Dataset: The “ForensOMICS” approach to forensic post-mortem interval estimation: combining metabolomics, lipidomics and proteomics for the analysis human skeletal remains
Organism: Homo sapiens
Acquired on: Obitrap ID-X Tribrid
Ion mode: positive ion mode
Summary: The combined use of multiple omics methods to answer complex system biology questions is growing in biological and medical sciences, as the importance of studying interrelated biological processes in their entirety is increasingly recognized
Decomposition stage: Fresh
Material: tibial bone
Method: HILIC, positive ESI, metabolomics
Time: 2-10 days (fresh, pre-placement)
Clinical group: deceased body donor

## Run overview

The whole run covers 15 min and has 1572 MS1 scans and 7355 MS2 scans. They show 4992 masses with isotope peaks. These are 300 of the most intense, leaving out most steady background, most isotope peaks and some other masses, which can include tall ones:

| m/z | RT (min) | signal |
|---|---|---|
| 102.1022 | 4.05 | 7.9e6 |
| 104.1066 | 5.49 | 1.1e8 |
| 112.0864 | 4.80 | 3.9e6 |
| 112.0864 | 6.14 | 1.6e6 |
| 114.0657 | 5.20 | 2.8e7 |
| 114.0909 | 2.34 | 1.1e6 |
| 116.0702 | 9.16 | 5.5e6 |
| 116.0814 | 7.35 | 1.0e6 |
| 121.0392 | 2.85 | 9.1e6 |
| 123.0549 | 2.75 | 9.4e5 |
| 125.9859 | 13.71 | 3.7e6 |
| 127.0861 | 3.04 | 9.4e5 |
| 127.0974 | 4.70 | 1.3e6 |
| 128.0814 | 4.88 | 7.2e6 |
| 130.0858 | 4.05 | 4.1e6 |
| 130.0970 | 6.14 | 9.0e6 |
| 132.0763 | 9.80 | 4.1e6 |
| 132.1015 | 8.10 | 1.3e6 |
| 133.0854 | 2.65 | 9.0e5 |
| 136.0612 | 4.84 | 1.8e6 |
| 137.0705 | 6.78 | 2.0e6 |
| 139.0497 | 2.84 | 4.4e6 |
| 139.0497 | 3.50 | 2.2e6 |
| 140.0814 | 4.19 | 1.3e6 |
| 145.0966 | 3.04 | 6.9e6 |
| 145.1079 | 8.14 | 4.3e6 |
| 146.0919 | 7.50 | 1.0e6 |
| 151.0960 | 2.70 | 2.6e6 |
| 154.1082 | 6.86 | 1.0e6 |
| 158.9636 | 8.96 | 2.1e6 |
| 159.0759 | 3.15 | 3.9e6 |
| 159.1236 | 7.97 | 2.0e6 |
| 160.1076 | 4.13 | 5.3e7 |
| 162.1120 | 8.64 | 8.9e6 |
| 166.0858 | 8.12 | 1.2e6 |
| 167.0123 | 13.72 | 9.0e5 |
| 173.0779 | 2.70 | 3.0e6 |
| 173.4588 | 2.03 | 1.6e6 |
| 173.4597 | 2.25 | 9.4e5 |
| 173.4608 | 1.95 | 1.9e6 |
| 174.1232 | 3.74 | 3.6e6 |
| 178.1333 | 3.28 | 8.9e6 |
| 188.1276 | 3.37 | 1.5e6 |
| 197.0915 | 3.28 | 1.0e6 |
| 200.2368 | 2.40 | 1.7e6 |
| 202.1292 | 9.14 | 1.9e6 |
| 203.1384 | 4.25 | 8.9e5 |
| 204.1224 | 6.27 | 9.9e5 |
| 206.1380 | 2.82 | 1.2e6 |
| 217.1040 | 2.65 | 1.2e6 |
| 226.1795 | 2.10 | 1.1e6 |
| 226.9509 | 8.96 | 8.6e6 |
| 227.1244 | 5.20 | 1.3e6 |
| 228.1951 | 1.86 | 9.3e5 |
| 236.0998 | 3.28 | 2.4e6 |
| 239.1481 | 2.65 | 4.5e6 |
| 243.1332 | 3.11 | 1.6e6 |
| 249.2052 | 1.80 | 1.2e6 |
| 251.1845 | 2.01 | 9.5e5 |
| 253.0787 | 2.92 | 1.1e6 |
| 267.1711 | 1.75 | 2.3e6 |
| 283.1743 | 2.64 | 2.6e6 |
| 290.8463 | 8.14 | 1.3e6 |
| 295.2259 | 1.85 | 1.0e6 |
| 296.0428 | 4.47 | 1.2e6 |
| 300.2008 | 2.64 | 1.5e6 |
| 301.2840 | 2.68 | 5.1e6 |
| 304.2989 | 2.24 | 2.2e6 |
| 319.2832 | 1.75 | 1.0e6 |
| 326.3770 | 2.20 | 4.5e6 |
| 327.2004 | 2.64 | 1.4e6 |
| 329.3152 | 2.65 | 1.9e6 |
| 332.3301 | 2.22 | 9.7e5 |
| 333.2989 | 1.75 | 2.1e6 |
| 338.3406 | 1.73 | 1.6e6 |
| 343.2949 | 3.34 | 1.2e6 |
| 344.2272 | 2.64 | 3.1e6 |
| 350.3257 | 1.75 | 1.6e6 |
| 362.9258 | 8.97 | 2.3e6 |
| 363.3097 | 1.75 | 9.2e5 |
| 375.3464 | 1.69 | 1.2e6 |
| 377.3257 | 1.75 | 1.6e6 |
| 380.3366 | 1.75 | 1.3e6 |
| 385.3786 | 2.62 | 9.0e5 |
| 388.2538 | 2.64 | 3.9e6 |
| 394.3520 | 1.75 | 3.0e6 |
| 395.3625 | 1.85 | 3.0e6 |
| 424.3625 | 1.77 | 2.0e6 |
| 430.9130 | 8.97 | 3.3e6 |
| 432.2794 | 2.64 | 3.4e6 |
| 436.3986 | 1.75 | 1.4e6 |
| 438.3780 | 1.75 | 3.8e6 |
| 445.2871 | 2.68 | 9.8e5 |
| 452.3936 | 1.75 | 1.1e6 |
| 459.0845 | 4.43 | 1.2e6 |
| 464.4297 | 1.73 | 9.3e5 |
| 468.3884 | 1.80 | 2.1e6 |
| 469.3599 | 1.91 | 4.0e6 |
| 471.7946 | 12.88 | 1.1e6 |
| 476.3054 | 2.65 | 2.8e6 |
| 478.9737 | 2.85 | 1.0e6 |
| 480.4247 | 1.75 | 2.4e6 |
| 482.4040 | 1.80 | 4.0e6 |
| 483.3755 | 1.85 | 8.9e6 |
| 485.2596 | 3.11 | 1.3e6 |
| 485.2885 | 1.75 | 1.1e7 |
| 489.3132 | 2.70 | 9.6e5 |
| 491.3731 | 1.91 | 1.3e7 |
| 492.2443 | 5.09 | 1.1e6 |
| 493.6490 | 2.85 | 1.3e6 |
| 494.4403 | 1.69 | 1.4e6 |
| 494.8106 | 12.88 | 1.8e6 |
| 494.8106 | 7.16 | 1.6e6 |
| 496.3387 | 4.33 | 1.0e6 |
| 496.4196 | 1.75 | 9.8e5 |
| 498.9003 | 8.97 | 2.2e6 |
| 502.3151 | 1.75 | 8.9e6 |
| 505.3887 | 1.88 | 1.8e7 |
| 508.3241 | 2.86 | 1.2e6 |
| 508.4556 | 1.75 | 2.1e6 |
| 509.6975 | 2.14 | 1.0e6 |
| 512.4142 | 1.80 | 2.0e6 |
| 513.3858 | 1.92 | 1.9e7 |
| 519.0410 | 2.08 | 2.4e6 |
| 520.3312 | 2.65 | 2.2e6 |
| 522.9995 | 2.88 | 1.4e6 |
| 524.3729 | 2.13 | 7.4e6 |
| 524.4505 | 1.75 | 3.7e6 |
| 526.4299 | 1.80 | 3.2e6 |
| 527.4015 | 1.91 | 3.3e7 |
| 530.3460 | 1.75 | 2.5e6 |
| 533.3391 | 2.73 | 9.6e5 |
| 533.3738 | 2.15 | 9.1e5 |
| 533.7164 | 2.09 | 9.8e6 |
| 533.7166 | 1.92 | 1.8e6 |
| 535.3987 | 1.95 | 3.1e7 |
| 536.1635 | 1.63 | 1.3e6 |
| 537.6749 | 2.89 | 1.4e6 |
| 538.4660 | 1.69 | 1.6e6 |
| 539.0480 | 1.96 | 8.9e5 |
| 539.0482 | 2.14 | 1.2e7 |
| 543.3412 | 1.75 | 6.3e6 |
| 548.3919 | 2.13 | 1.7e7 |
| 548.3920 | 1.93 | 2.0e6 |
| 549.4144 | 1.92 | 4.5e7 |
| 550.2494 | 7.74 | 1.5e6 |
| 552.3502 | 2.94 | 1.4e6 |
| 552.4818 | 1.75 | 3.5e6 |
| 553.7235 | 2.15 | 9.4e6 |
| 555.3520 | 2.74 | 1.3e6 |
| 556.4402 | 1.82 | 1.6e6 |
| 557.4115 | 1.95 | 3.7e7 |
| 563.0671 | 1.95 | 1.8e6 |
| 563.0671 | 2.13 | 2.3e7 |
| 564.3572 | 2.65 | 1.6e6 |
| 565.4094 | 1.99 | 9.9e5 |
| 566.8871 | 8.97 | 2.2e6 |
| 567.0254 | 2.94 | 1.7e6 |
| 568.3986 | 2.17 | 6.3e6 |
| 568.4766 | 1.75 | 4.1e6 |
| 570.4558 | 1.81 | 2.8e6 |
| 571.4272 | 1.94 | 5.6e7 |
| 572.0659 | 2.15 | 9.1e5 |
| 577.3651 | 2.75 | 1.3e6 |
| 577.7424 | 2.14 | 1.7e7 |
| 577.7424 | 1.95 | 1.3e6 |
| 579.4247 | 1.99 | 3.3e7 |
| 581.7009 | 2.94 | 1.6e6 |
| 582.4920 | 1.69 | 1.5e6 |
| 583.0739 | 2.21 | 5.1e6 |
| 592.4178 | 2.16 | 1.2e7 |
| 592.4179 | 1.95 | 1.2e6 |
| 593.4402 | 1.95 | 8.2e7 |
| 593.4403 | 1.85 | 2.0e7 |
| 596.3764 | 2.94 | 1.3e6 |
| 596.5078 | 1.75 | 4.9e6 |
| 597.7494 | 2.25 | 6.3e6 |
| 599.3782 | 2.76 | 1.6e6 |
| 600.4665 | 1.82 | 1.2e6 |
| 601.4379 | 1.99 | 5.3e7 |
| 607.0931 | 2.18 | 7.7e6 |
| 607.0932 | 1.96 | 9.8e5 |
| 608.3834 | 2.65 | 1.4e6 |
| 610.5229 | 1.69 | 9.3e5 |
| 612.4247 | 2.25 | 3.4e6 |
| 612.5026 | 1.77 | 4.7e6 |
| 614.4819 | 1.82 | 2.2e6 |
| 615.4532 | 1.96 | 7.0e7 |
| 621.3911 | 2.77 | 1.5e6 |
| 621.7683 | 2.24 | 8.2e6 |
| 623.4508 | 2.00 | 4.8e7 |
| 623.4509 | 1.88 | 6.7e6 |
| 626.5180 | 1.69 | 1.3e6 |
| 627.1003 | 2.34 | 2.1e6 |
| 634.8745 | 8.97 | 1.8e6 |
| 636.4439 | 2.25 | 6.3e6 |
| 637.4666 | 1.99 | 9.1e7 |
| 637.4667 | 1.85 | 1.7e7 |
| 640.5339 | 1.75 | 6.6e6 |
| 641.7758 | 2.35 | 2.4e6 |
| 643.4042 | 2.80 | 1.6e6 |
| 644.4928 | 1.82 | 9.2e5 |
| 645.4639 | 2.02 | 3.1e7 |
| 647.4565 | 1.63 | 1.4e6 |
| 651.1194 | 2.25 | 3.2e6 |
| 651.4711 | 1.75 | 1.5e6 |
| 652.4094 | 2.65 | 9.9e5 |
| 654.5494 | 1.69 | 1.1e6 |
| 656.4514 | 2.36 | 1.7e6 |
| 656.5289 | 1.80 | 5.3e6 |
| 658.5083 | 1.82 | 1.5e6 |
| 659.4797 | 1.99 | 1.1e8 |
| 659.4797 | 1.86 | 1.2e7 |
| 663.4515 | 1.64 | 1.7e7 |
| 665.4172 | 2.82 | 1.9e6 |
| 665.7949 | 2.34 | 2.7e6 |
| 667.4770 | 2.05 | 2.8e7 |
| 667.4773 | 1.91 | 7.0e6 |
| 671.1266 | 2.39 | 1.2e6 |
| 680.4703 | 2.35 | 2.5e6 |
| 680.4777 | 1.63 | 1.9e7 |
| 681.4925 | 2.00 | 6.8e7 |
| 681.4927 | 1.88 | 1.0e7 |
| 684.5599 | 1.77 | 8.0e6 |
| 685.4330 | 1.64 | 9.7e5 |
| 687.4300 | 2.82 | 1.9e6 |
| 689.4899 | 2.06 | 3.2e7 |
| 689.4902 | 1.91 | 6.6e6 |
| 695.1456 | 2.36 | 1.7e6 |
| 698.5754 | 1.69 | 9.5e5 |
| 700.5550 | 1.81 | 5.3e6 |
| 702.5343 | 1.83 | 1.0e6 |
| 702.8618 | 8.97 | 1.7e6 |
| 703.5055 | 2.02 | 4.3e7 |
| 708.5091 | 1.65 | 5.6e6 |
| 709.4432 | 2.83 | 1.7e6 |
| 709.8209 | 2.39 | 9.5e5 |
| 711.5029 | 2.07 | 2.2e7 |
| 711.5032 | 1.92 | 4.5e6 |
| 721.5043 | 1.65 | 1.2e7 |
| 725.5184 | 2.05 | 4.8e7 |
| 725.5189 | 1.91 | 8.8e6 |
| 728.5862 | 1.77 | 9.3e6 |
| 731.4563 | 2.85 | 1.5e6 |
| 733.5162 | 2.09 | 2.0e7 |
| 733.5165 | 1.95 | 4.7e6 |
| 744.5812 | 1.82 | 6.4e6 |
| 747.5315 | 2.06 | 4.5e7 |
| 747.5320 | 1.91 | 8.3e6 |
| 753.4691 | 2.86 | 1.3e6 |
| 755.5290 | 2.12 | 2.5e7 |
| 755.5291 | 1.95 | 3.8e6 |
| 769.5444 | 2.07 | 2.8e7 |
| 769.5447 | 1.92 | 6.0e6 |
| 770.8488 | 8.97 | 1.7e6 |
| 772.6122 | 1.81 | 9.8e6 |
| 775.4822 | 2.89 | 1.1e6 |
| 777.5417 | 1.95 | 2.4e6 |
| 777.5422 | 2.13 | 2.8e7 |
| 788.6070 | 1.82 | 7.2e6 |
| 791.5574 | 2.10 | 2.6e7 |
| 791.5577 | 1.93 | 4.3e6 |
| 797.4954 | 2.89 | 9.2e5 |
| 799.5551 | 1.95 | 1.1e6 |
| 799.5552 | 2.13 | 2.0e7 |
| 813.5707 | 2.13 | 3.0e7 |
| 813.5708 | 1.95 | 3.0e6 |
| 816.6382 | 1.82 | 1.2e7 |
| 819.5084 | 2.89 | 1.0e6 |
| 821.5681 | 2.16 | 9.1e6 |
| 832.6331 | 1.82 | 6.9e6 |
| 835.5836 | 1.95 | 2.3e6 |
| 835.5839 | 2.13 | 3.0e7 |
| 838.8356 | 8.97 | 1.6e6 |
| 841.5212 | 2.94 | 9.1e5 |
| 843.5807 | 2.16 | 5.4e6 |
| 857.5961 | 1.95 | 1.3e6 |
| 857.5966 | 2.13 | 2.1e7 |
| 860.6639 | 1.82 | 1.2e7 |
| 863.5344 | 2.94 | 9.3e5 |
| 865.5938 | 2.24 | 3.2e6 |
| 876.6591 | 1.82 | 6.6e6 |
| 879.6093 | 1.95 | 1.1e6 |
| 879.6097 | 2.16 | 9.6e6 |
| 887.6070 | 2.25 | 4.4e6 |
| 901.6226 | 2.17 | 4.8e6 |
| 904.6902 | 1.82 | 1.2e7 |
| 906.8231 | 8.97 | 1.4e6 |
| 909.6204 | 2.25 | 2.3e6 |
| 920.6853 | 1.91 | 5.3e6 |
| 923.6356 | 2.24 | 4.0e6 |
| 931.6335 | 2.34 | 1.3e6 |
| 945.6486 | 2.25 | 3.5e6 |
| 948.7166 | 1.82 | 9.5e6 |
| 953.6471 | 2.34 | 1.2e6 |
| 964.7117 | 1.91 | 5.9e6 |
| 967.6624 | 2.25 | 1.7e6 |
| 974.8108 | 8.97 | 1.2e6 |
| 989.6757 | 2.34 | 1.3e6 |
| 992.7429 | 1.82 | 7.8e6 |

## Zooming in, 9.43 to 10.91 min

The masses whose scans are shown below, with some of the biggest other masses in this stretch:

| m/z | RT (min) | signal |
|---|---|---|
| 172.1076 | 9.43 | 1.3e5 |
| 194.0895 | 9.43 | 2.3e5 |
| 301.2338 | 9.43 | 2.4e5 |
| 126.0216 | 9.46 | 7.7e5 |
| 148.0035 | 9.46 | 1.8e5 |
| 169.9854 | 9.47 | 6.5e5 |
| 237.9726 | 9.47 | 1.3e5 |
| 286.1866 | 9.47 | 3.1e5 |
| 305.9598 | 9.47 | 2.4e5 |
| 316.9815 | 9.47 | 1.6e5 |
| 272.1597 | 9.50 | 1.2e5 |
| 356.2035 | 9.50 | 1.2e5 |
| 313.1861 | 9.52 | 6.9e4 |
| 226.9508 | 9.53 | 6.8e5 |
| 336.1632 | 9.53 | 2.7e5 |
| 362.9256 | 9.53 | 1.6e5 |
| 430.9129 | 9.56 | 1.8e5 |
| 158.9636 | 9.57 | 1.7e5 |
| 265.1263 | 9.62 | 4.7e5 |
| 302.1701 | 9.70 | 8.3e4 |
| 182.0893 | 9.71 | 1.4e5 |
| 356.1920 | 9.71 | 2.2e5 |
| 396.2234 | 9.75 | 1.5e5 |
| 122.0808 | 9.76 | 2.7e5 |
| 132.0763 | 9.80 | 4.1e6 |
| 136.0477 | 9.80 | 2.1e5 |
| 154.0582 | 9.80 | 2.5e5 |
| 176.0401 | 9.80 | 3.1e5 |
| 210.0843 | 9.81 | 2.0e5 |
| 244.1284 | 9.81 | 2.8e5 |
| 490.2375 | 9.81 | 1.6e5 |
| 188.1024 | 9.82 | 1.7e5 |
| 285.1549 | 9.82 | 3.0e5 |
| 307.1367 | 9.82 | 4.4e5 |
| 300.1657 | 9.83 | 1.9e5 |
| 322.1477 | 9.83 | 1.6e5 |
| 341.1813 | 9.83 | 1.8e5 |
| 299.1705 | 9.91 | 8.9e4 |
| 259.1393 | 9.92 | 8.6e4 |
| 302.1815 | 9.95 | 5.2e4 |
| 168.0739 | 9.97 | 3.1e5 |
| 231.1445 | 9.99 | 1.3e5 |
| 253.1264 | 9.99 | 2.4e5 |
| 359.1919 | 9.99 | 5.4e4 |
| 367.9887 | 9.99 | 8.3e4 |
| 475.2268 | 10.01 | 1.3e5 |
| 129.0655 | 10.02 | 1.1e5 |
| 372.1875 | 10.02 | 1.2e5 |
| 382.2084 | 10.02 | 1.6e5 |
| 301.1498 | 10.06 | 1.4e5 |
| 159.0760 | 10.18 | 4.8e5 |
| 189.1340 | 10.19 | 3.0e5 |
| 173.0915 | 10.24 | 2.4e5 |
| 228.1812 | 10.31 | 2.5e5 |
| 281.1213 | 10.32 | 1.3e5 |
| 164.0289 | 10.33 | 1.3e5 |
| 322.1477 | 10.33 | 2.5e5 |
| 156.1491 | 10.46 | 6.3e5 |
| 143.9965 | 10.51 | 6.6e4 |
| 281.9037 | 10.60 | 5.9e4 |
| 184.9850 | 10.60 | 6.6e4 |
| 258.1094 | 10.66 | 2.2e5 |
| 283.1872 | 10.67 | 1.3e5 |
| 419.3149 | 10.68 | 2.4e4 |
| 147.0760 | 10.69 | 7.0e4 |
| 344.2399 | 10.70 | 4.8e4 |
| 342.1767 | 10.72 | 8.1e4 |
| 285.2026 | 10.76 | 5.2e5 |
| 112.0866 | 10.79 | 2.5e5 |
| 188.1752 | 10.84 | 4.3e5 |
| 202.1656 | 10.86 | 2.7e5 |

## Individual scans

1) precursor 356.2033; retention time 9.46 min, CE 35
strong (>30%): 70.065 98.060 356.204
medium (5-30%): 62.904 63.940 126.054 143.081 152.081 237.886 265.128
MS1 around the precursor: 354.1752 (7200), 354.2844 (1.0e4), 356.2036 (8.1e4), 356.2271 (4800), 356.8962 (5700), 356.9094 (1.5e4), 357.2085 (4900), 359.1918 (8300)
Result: No confident formula. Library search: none.

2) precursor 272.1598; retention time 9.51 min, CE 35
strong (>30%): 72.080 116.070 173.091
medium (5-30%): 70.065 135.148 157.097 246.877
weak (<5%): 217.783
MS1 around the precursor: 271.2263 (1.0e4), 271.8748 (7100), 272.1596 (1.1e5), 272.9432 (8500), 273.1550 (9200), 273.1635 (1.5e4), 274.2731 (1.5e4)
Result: Ion C12H22N3O4+, likely [M+H]+ of C12H21N3O4; structure open. Confidence 0.95.
Fragment ions:
- m/z 70.065 C4H8N+
- m/z 72.080 C4H10N+
- m/z 116.070 C5H10NO2+
- m/z 157.097 C7H13N2O2+
- m/z 173.091 C7H13N2O3+ (C5H9NO lost)
Structure candidates for C12H21N3O4 [M+H]+, most likely first:
- 17% Val-Gly-Pro, CC(C)C(N)C(=O)NCC(=O)N1CCCC1C(=O)O
- 7% Gly-Val-Pro, CC(C)C(NC(=O)CN)C(=O)N1CCCC1C(=O)O
- 76% not listed

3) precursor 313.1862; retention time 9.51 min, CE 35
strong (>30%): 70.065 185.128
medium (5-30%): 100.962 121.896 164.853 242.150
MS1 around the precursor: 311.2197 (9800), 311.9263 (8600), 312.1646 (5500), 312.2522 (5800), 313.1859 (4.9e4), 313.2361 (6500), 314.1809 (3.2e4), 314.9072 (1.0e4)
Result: Ion C14H25N4O4+, likely [M+H]+ of C14H24N4O4; structure open. Confidence 0.95.
Fragment ions:
- m/z 70.065 C4H8N+
- m/z 185.128 C9H17N2O2+
Structure candidates for C14H24N4O4 [M+H]+, most likely first:
- 14% CC(N)C(=O)NCC(=O)N1CCCC1C(=O)N1CCOCC1 (in silico)
- 86% not listed

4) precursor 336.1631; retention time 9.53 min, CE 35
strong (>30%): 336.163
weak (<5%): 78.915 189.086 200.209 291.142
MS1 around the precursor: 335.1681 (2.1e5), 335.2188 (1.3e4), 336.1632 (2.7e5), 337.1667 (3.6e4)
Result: Ion C13H23N5NaO4+, likely [M+Na]+ of C13H23N5O4; structure open. Confidence 0.93. Likely class: Polypeptides. This ion alone may not settle the call.
Fragment ions:
- m/z 189.086 C7H13N2O4+
- m/z 291.142 C12H20N4NaO3+ (CH3NO lost)
- m/z 336.163 precursor

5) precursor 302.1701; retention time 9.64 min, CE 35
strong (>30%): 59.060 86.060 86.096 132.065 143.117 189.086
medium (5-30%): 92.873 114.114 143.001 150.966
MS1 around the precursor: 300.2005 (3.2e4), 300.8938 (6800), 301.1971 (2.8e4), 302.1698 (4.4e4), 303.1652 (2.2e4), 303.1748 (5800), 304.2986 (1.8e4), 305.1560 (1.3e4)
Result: Ion C13H24N3O5+, likely [M+H]+ of C13H23N3O5; structure open. Confidence 0.95.
Fragment ions:
- m/z 59.060 C2H7N2+
- m/z 86.060 C4H8NO+
- m/z 86.096 C5H12N+
- m/z 132.065 C5H10NO3+
- m/z 143.117 C7H15N2O+
- m/z 189.086 C7H13N2O4+
Structure candidates for C13H23N3O5 [M+H]+, most likely first:
- 7% CCC(C)C(N)C(=O)NCC(=O)N1CC(O)CC1C(=O)O (in silico)
- 7% CC(C)CC(N)C(=O)NCC(=O)N1CC(O)CC1C(=O)O (in silico)
- 86% not listed

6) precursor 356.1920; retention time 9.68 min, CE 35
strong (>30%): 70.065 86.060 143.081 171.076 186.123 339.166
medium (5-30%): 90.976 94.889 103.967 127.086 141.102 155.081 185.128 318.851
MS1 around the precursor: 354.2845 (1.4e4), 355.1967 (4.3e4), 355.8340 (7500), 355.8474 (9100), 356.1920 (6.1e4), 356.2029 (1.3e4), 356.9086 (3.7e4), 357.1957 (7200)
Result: Ion C15H26N5O5+, likely [M+H]+ of C15H25N5O5; structure open. Confidence 0.98. Likely class: Carboxylic acids and derivatives.
Fragment ions:
- m/z 70.065 C4H8N+
- m/z 86.060 C4H8NO+
- m/z 127.086 C6H11N2O+
- m/z 141.102 C7H13N2O+
- m/z 143.081 C6H11N2O2+
- m/z 155.081 C7H11N2O2+
- m/z 171.076 C7H11N2O3+
- m/z 185.128 C9H17N2O2+
- m/z 186.123 C8H16N3O2+

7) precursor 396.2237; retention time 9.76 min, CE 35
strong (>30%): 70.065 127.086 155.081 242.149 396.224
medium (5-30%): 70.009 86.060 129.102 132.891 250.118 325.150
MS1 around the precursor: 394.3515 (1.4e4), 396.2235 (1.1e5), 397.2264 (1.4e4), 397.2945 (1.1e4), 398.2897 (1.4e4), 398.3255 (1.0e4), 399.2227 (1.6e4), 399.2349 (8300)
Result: Ion C18H30N5O5+, likely [M+H]+ of C18H29N5O5; structure open. Confidence 0.96. Likely class: Carboxylic acids and derivatives.
Fragment ions:
- m/z 70.065 C4H8N+
- m/z 86.060 C4H8NO+
- m/z 127.086 C6H11N2O+
- m/z 129.102 C6H13N2O+
- m/z 155.081 C7H11N2O2+
- m/z 242.149 C11H20N3O3+
- m/z 250.118 C12H16N3O3+
- m/z 325.150 C14H21N4O5+ (C4H9N lost)
- m/z 396.224 precursor
Structure candidates for C18H29N5O5 [M+H]+, most likely first:
- 15% NCC(=O)N1CCCC1C(=O)N1CC(O)CC1C(=O)NCC(=O)N1CCCC1 (in silico)
- 85% not listed

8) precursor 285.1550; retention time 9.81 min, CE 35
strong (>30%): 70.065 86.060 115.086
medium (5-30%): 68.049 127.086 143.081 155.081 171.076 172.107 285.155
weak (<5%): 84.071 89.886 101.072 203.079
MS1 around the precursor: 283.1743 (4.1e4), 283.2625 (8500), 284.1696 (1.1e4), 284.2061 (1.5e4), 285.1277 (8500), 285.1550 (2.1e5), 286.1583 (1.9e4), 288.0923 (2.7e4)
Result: Ion C12H21N4O4+, likely [M+H]+ of C12H20N4O4; structure open. Confidence 1.00. Likely class: Carboxylic acids and derivatives.
Fragment ions:
- m/z 68.049 C4H6N+
- m/z 70.065 C4H8N+
- m/z 86.060 C4H8NO+
- m/z 115.086 C5H11N2O+
- m/z 127.086 C6H11N2O+
- m/z 143.081 C6H11N2O2+
- m/z 155.081 C7H11N2O2+
- m/z 171.076 C7H11N2O3+
- m/z 172.107 C7H14N3O2+
- m/z 285.155 precursor
Structure candidates for C12H20N4O4 [M+H]+, most likely first:
- 21% NC(=O)C1CCCN1C(=O)CNC(=O)C1CC(O)CN1 (in silico)
- 79% not listed

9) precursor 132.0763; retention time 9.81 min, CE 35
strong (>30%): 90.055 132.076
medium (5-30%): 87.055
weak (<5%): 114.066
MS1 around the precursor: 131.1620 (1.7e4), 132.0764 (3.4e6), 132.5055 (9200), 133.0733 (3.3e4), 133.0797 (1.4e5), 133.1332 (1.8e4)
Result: [M+H]+, C4H9N3O2, CN(CC(=O)O)C(=N)N, Creatine [level 2].
Fragment ions:
- m/z 87.055 C3H7N2O+ (CH3NO lost)
- m/z 90.055 C3H8NO2+ (CH2N2 lost)
- m/z 114.066 C4H8N3O+ (H2O lost)
- m/z 132.076 precursor

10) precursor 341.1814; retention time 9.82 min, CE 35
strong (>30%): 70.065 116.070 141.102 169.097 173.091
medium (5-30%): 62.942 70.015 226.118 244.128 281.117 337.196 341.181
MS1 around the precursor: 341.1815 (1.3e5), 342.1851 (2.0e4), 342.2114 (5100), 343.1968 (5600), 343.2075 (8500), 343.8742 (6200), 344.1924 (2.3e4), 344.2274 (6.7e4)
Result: Ion C15H25N4O5+, likely [M+H]+ of C15H24N4O5; structure open. Confidence 1.00. Likely class: Polypeptides.
Fragment ions:
- m/z 70.065 C4H8N+
- m/z 116.070 C5H10NO2+
- m/z 141.102 C7H13N2O+
- m/z 169.097 C8H13N2O2+
- m/z 173.091 C7H13N2O3+
- m/z 226.118 C10H16N3O3+
- m/z 244.128 C10H18N3O4+ (C5H7NO lost)
- m/z 341.181 precursor
Structure candidates for C15H24N4O5 [M+H]+, most likely first:
- 23% CC(NC(=O)C1CCCN1)C(=O)NCC(=O)N1CCCC1C(=O)O (in silico)
- 77% not listed

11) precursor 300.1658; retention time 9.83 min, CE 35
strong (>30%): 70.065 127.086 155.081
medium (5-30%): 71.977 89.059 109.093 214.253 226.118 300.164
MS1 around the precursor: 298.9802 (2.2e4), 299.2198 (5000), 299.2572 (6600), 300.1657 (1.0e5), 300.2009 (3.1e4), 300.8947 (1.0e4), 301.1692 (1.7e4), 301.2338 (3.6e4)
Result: Ion C12H22N5O4+, likely [M+H]+ of C12H21N5O4; structure open. Confidence 0.98. Likely class: Polypeptides.
Fragment ions:
- m/z 70.065 C4H8N+
- m/z 89.059 C4H9O2+
- m/z 127.086 C6H11N2O+
- m/z 155.081 C7H11N2O2+
- m/z 226.118 C10H16N3O3+ (C2H6N2O lost)
- m/z 300.164 precursor
Structure candidates for C12H21N5O4 [M+H]+, most likely first:
- 21% CC(NC(=O)C1CCCN1C(=O)CN)C(=O)NCC(N)=O (in silico)
- 79% not listed

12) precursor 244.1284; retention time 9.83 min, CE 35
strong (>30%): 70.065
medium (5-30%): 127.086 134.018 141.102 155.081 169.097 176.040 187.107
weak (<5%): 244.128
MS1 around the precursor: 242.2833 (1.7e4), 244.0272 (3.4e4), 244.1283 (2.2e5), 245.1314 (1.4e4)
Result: The ion is C10H18N3O4+. Confidence 1.00.
Fragment ions:
- m/z 70.065 C4H8N+
- m/z 127.086 C6H11N2O+
- m/z 141.102 C7H13N2O+
- m/z 155.081 C7H11N2O2+ (C3H7NO2 lost)
- m/z 169.097 C8H13N2O2+ (C2H5NO2 lost)
- m/z 187.107 C8H15N2O3+ (C2H3NO lost)
- m/z 244.128 precursor

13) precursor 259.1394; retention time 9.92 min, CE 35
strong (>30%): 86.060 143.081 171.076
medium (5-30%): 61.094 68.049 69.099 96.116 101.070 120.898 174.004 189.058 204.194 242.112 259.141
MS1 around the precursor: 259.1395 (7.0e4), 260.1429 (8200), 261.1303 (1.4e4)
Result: Ion C10H19N4O4+, likely [M+H]+ of C10H18N4O4; structure open. Confidence 0.97. Likely class: Carboxylic acids and derivatives.
Fragment ions:
- m/z 68.049 C4H6N+
- m/z 86.060 C4H8NO+
- m/z 101.070 C4H9N2O+
- m/z 143.081 C6H11N2O2+
- m/z 171.076 C7H11N2O3+ (C3H8N2O lost)
- m/z 242.112 C10H16N3O4+ (NH3 lost)
- m/z 259.141 precursor
Structure candidates for C10H18N4O4 [M+H]+, most likely first:
- 14% CC(NC(=O)C1CC(O)CN1C(=O)CN)C(N)=O (in silico)
- 4% CC(NC(=O)CNC(=O)C1CC(O)CN1)C(N)=O (in silico)
- 82% not listed

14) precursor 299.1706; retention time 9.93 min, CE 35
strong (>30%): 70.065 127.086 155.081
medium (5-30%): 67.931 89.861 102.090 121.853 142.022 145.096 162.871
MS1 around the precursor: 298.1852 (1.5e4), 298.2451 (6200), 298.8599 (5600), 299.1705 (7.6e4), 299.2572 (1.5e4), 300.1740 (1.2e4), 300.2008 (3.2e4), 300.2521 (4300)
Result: Ion C13H23N4O4+, likely [M+H]+ of C13H22N4O4; structure open. Confidence 0.96.
Fragment ions:
- m/z 70.065 C4H8N+
- m/z 127.086 C6H11N2O+
- m/z 145.096 C6H13N2O2+
- m/z 155.081 C7H11N2O2+

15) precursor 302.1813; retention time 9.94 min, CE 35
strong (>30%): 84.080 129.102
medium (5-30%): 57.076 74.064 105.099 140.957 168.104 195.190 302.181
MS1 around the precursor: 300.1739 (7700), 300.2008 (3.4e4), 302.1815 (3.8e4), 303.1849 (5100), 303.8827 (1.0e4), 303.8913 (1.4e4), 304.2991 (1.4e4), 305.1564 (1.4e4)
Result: The ion is C12H24N5O4+. This ion alone may not settle the call. Confidence 0.93.
Fragment ions:
- m/z 84.080 C5H10N+
- m/z 129.102 C6H13N2O+
- m/z 302.181 precursor

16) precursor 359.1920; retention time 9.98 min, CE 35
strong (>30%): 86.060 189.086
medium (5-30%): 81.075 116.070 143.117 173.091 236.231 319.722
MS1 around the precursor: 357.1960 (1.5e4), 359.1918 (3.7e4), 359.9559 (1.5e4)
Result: Ion C15H27N4O6+, likely [M+H]+ of C15H26N4O6; structure open. Confidence 0.96. Likely class: Carboxylic acids and derivatives.
Fragment ions:
- m/z 86.060 C4H8NO+
- m/z 116.070 C5H10NO2+
- m/z 143.117 C7H15N2O+
- m/z 173.091 C7H13N2O3+
- m/z 189.086 C7H13N2O4+
Structure candidates for C15H26N4O6 [M+H]+, most likely first:
- 10% CC(C)CC(NC(=O)CN)C(=O)N1CC(O)CC1C(=O)NCC(=O)O (in silico)
- 4% CCC(C)C(NC(=O)CN)C(=O)N1CC(O)CC1C(=O)NCC(=O)O (in silico)
- 86% not listed

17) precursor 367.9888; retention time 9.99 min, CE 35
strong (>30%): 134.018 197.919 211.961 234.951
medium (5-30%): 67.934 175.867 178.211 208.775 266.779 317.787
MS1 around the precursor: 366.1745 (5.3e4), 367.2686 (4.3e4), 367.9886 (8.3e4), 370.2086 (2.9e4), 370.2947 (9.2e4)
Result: Likely inorganic or metal-containing ion. Confidence 0.65.

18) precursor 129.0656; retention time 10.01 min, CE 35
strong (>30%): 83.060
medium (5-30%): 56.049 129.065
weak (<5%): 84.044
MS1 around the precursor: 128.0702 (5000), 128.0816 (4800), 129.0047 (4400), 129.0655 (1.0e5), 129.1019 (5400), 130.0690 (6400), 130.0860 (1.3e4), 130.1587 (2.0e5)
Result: The ion is C5H9N2O2+. Confidence 1.00.
Fragment ions:
- m/z 56.049 C3H6N+ (C2H3NO2 lost)
- m/z 83.060 C4H7N2+ (CH2O2 lost)
- m/z 84.044 C4H6NO+ (CH3NO lost)
- m/z 129.065 precursor

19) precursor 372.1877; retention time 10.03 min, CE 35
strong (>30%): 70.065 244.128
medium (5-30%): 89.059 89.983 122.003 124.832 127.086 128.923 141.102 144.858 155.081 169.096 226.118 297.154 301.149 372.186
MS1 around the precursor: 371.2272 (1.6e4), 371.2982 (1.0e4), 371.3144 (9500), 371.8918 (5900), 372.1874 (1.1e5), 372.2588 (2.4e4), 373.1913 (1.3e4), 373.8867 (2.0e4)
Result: Ion C15H26N5O6+, likely [M+H]+ of C15H25N5O6; structure open. Confidence 0.97. Likely class: Polypeptides.
Fragment ions:
- m/z 70.065 C4H8N+
- m/z 89.059 C4H9O2+
- m/z 127.086 C6H11N2O+
- m/z 141.102 C7H13N2O+
- m/z 155.081 C7H11N2O2+
- m/z 169.096 C8H13N2O2+
- m/z 226.118 C10H16N3O3+
- m/z 244.128 C10H18N3O4+
- m/z 297.154 C13H21N4O4+ (C2H5NO2 lost)
- m/z 301.149 C12H21N4O5+ (C3H5NO lost)
- m/z 372.186 precursor
Structure candidates for C15H25N5O6 [M+H]+, most likely first:
- 21% CC(N)C(=O)NCC(=O)N1CCCC1C(=O)NC(C)C(=O)NCC(=O)O (in silico)
- 79% not listed

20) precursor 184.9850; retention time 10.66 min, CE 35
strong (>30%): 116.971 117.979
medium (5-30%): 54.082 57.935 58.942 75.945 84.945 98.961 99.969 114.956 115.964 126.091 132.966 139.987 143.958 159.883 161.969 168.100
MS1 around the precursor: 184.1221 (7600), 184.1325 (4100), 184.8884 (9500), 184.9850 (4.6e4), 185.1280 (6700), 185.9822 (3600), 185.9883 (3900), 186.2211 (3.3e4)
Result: Likely inorganic or metal-containing ion. Confidence 0.80.

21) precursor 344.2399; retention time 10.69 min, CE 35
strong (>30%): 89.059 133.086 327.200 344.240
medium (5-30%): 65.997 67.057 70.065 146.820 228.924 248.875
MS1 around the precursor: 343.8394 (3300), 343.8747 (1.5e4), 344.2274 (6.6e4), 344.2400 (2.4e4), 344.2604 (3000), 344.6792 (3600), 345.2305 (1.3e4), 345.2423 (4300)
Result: Ranked ion formulas (unconfirmed): C16H35NNaO5+ 0.09. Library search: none. The spectrum may be mixed.

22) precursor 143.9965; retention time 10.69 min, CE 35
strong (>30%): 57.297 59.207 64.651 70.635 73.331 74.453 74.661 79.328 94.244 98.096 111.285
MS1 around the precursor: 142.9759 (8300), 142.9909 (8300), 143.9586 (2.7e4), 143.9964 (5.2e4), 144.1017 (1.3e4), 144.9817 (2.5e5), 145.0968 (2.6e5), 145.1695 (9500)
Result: Likely inorganic or metal-containing ion. This scan alone may not settle the call. Confidence 0.78.

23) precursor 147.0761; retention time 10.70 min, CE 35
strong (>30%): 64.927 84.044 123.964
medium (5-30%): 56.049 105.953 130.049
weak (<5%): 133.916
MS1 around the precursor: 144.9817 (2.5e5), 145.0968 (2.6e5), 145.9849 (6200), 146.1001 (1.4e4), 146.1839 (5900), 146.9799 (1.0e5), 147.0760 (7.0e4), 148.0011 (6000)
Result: The ion is C5H11N2O3+. Much of the strong signal is not assigned to this ion. The spectrum may be mixed.

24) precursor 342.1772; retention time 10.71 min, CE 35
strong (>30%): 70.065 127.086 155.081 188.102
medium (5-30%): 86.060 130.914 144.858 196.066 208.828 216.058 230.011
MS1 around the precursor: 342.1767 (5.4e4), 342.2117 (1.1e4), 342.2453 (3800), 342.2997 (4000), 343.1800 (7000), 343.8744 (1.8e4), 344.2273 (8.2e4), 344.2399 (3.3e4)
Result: No confident formula. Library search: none.

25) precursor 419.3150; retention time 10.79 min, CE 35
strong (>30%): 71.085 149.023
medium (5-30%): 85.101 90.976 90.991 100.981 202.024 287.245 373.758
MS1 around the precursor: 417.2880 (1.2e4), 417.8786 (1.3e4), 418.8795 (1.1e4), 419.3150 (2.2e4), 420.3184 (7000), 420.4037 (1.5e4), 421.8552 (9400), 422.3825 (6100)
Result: Ion C26H43O4+, likely [M+H]+ of C26H42O4; structure open. Confidence 0.74. Likely class: Benzene and substituted derivatives.
Fragment ions:
- m/z 71.085 C5H11+
- m/z 85.101 C6H13+
- m/z 149.023 C8H5O3+

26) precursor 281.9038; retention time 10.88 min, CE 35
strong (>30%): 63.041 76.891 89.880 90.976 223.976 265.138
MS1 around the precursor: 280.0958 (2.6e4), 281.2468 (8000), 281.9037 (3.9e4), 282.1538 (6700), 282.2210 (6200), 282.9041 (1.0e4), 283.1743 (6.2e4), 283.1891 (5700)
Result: Likely inorganic or metal-containing ion. Confidence 0.65.

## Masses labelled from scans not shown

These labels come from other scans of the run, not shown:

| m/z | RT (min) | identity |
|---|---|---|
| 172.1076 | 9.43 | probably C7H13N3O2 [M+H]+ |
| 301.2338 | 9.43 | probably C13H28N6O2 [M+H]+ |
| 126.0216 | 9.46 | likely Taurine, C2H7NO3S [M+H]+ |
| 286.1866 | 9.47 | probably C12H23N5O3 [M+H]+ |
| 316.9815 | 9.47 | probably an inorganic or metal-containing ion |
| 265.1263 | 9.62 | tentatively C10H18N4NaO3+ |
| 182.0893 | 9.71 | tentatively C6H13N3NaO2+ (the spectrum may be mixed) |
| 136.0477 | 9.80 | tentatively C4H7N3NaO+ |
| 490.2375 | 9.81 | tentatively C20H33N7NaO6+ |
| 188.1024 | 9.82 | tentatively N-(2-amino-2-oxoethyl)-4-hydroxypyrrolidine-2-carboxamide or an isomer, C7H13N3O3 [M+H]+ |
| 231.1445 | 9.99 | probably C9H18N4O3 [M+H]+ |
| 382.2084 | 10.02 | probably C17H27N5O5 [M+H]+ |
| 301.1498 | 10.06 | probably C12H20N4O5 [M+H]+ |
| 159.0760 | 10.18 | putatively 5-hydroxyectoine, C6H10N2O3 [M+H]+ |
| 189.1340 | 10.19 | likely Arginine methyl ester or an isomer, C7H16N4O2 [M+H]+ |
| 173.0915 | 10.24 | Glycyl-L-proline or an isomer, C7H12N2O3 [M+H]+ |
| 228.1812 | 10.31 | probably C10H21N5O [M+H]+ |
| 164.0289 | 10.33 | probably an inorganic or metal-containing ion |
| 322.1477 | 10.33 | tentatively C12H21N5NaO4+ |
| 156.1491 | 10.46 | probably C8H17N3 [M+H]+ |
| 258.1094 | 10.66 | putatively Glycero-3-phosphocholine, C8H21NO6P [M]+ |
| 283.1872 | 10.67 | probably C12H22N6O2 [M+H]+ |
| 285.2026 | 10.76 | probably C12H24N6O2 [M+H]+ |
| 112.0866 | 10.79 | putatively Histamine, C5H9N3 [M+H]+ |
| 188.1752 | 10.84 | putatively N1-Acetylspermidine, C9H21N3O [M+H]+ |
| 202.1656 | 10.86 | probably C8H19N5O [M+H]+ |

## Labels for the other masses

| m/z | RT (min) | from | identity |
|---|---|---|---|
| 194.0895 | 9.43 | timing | probably [M+Na]+ of the molecule that gives 172.1076 (C7H13N3O2) |
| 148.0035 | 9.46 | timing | probably [M+Na]+ of the molecule that gives 126.0216 (likely Taurine) |
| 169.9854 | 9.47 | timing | probably [M+2Na-H]+ of the molecule that gives 126.0216 (likely Taurine) |
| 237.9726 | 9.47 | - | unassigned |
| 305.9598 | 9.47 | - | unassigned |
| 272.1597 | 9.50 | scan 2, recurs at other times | probably C12H21N3O4 [M+H]+ (perhaps background, or a peak's tail) |
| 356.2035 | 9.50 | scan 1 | unassigned |
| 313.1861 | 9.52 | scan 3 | probably C14H24N4O4 [M+H]+ |
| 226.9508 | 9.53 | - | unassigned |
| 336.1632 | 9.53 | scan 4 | probably C13H23N5O4 [M+Na]+ |
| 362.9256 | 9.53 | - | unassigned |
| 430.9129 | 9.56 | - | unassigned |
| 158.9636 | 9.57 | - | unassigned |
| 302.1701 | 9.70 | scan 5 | probably C13H23N3O5 [M+H]+ |
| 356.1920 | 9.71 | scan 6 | probably C15H25N5O5 [M+H]+ |
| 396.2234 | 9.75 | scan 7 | probably C18H29N5O5 [M+H]+ |
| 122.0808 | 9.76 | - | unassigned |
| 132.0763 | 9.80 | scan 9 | putatively Creatine, C4H9N3O2 [M+H]+ |
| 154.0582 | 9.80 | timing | probably [M+Na]+ of the molecule that gives 132.0763 (putatively Creatine) |
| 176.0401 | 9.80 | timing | probably [M+2Na-H]+ of the molecule that gives 132.0763 (putatively Creatine) |
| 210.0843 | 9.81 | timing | probably [M+Na]+ of the molecule that gives 188.1024 (C7H13N3O3) |
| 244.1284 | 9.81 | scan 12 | C10H18N3O4+ |
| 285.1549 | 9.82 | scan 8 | probably C12H20N4O4 [M+H]+ |
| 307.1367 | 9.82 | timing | probably [M+Na]+ of the molecule that gives 285.1549 (C12H20N4O4) |
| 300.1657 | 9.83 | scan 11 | probably C12H21N5O4 [M+H]+ |
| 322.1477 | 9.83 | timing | probably [M+Na]+ of the molecule that gives 300.1657 (C12H21N5O4) |
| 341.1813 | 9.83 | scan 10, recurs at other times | probably C15H24N4O5 [M+H]+ (perhaps background, or a peak's tail) |
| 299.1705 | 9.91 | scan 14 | probably C13H22N4O4 [M+H]+ |
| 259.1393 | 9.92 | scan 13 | probably C10H18N4O4 [M+H]+ |
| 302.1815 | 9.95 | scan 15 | probably C12H24N5O4+ |
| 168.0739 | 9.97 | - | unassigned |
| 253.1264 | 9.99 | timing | probably [M+Na]+ of the molecule that gives 231.1445 (C9H18N4O3) |
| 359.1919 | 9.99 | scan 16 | probably C15H26N4O6 [M+H]+ |
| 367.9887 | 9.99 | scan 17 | probably an inorganic or metal-containing ion |
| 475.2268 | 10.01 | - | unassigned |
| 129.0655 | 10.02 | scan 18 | C5H9N2O2+ |
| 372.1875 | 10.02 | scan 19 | probably C15H25N5O6 [M+H]+ |
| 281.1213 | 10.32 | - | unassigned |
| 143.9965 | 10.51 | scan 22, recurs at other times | probably an inorganic or metal-containing ion (perhaps background, or a peak's tail) |
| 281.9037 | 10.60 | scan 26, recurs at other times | probably an inorganic or metal-containing ion (perhaps background, or a peak's tail) |
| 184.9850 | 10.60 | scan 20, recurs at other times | probably an inorganic or metal-containing ion (perhaps background, or a peak's tail) |
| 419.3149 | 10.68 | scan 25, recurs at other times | probably C26H42O4 [M+H]+ (perhaps background, or a peak's tail) |
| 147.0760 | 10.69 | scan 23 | probably C5H11N2O3+ (the spectrum may be mixed) |
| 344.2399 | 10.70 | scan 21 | unassigned |
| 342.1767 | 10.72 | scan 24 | unassigned |

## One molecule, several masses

- At 9.43 min, 2 masses probably come from one molecule, C7H13N3O2: 172.1076 [M+H]+ and 194.0895 [M+Na]+.
- At 9.46 min, 3 masses probably come from one molecule, likely Taurine (C2H7NO3S): 126.0216 [M+H]+, 148.0035 [M+Na]+ and 169.9854 [M+2Na-H]+.
- At 9.80 min, 3 masses probably come from one molecule, putatively Creatine (C4H9N3O2): 132.0763 [M+H]+, 154.0582 [M+Na]+ and 176.0401 [M+2Na-H]+.
- At 9.82 min, 2 masses probably come from one molecule, tentatively N-(2-amino-2-oxoethyl)-4-hydroxypyrrolidine-2-carboxamide or an isomer (C7H13N3O3): 188.1024 [M+H]+ and 210.0843 [M+Na]+.
- At 9.82 min, 2 masses probably come from one molecule, C12H20N4O4: 285.1549 [M+H]+ and 307.1367 [M+Na]+.
- At 9.83 min, 2 masses probably come from one molecule, C12H21N5O4: 300.1657 [M+H]+ and 322.1477 [M+Na]+.
- At 9.99 min, 2 masses probably come from one molecule, C9H18N4O3: 231.1445 [M+H]+ and 253.1264 [M+Na]+.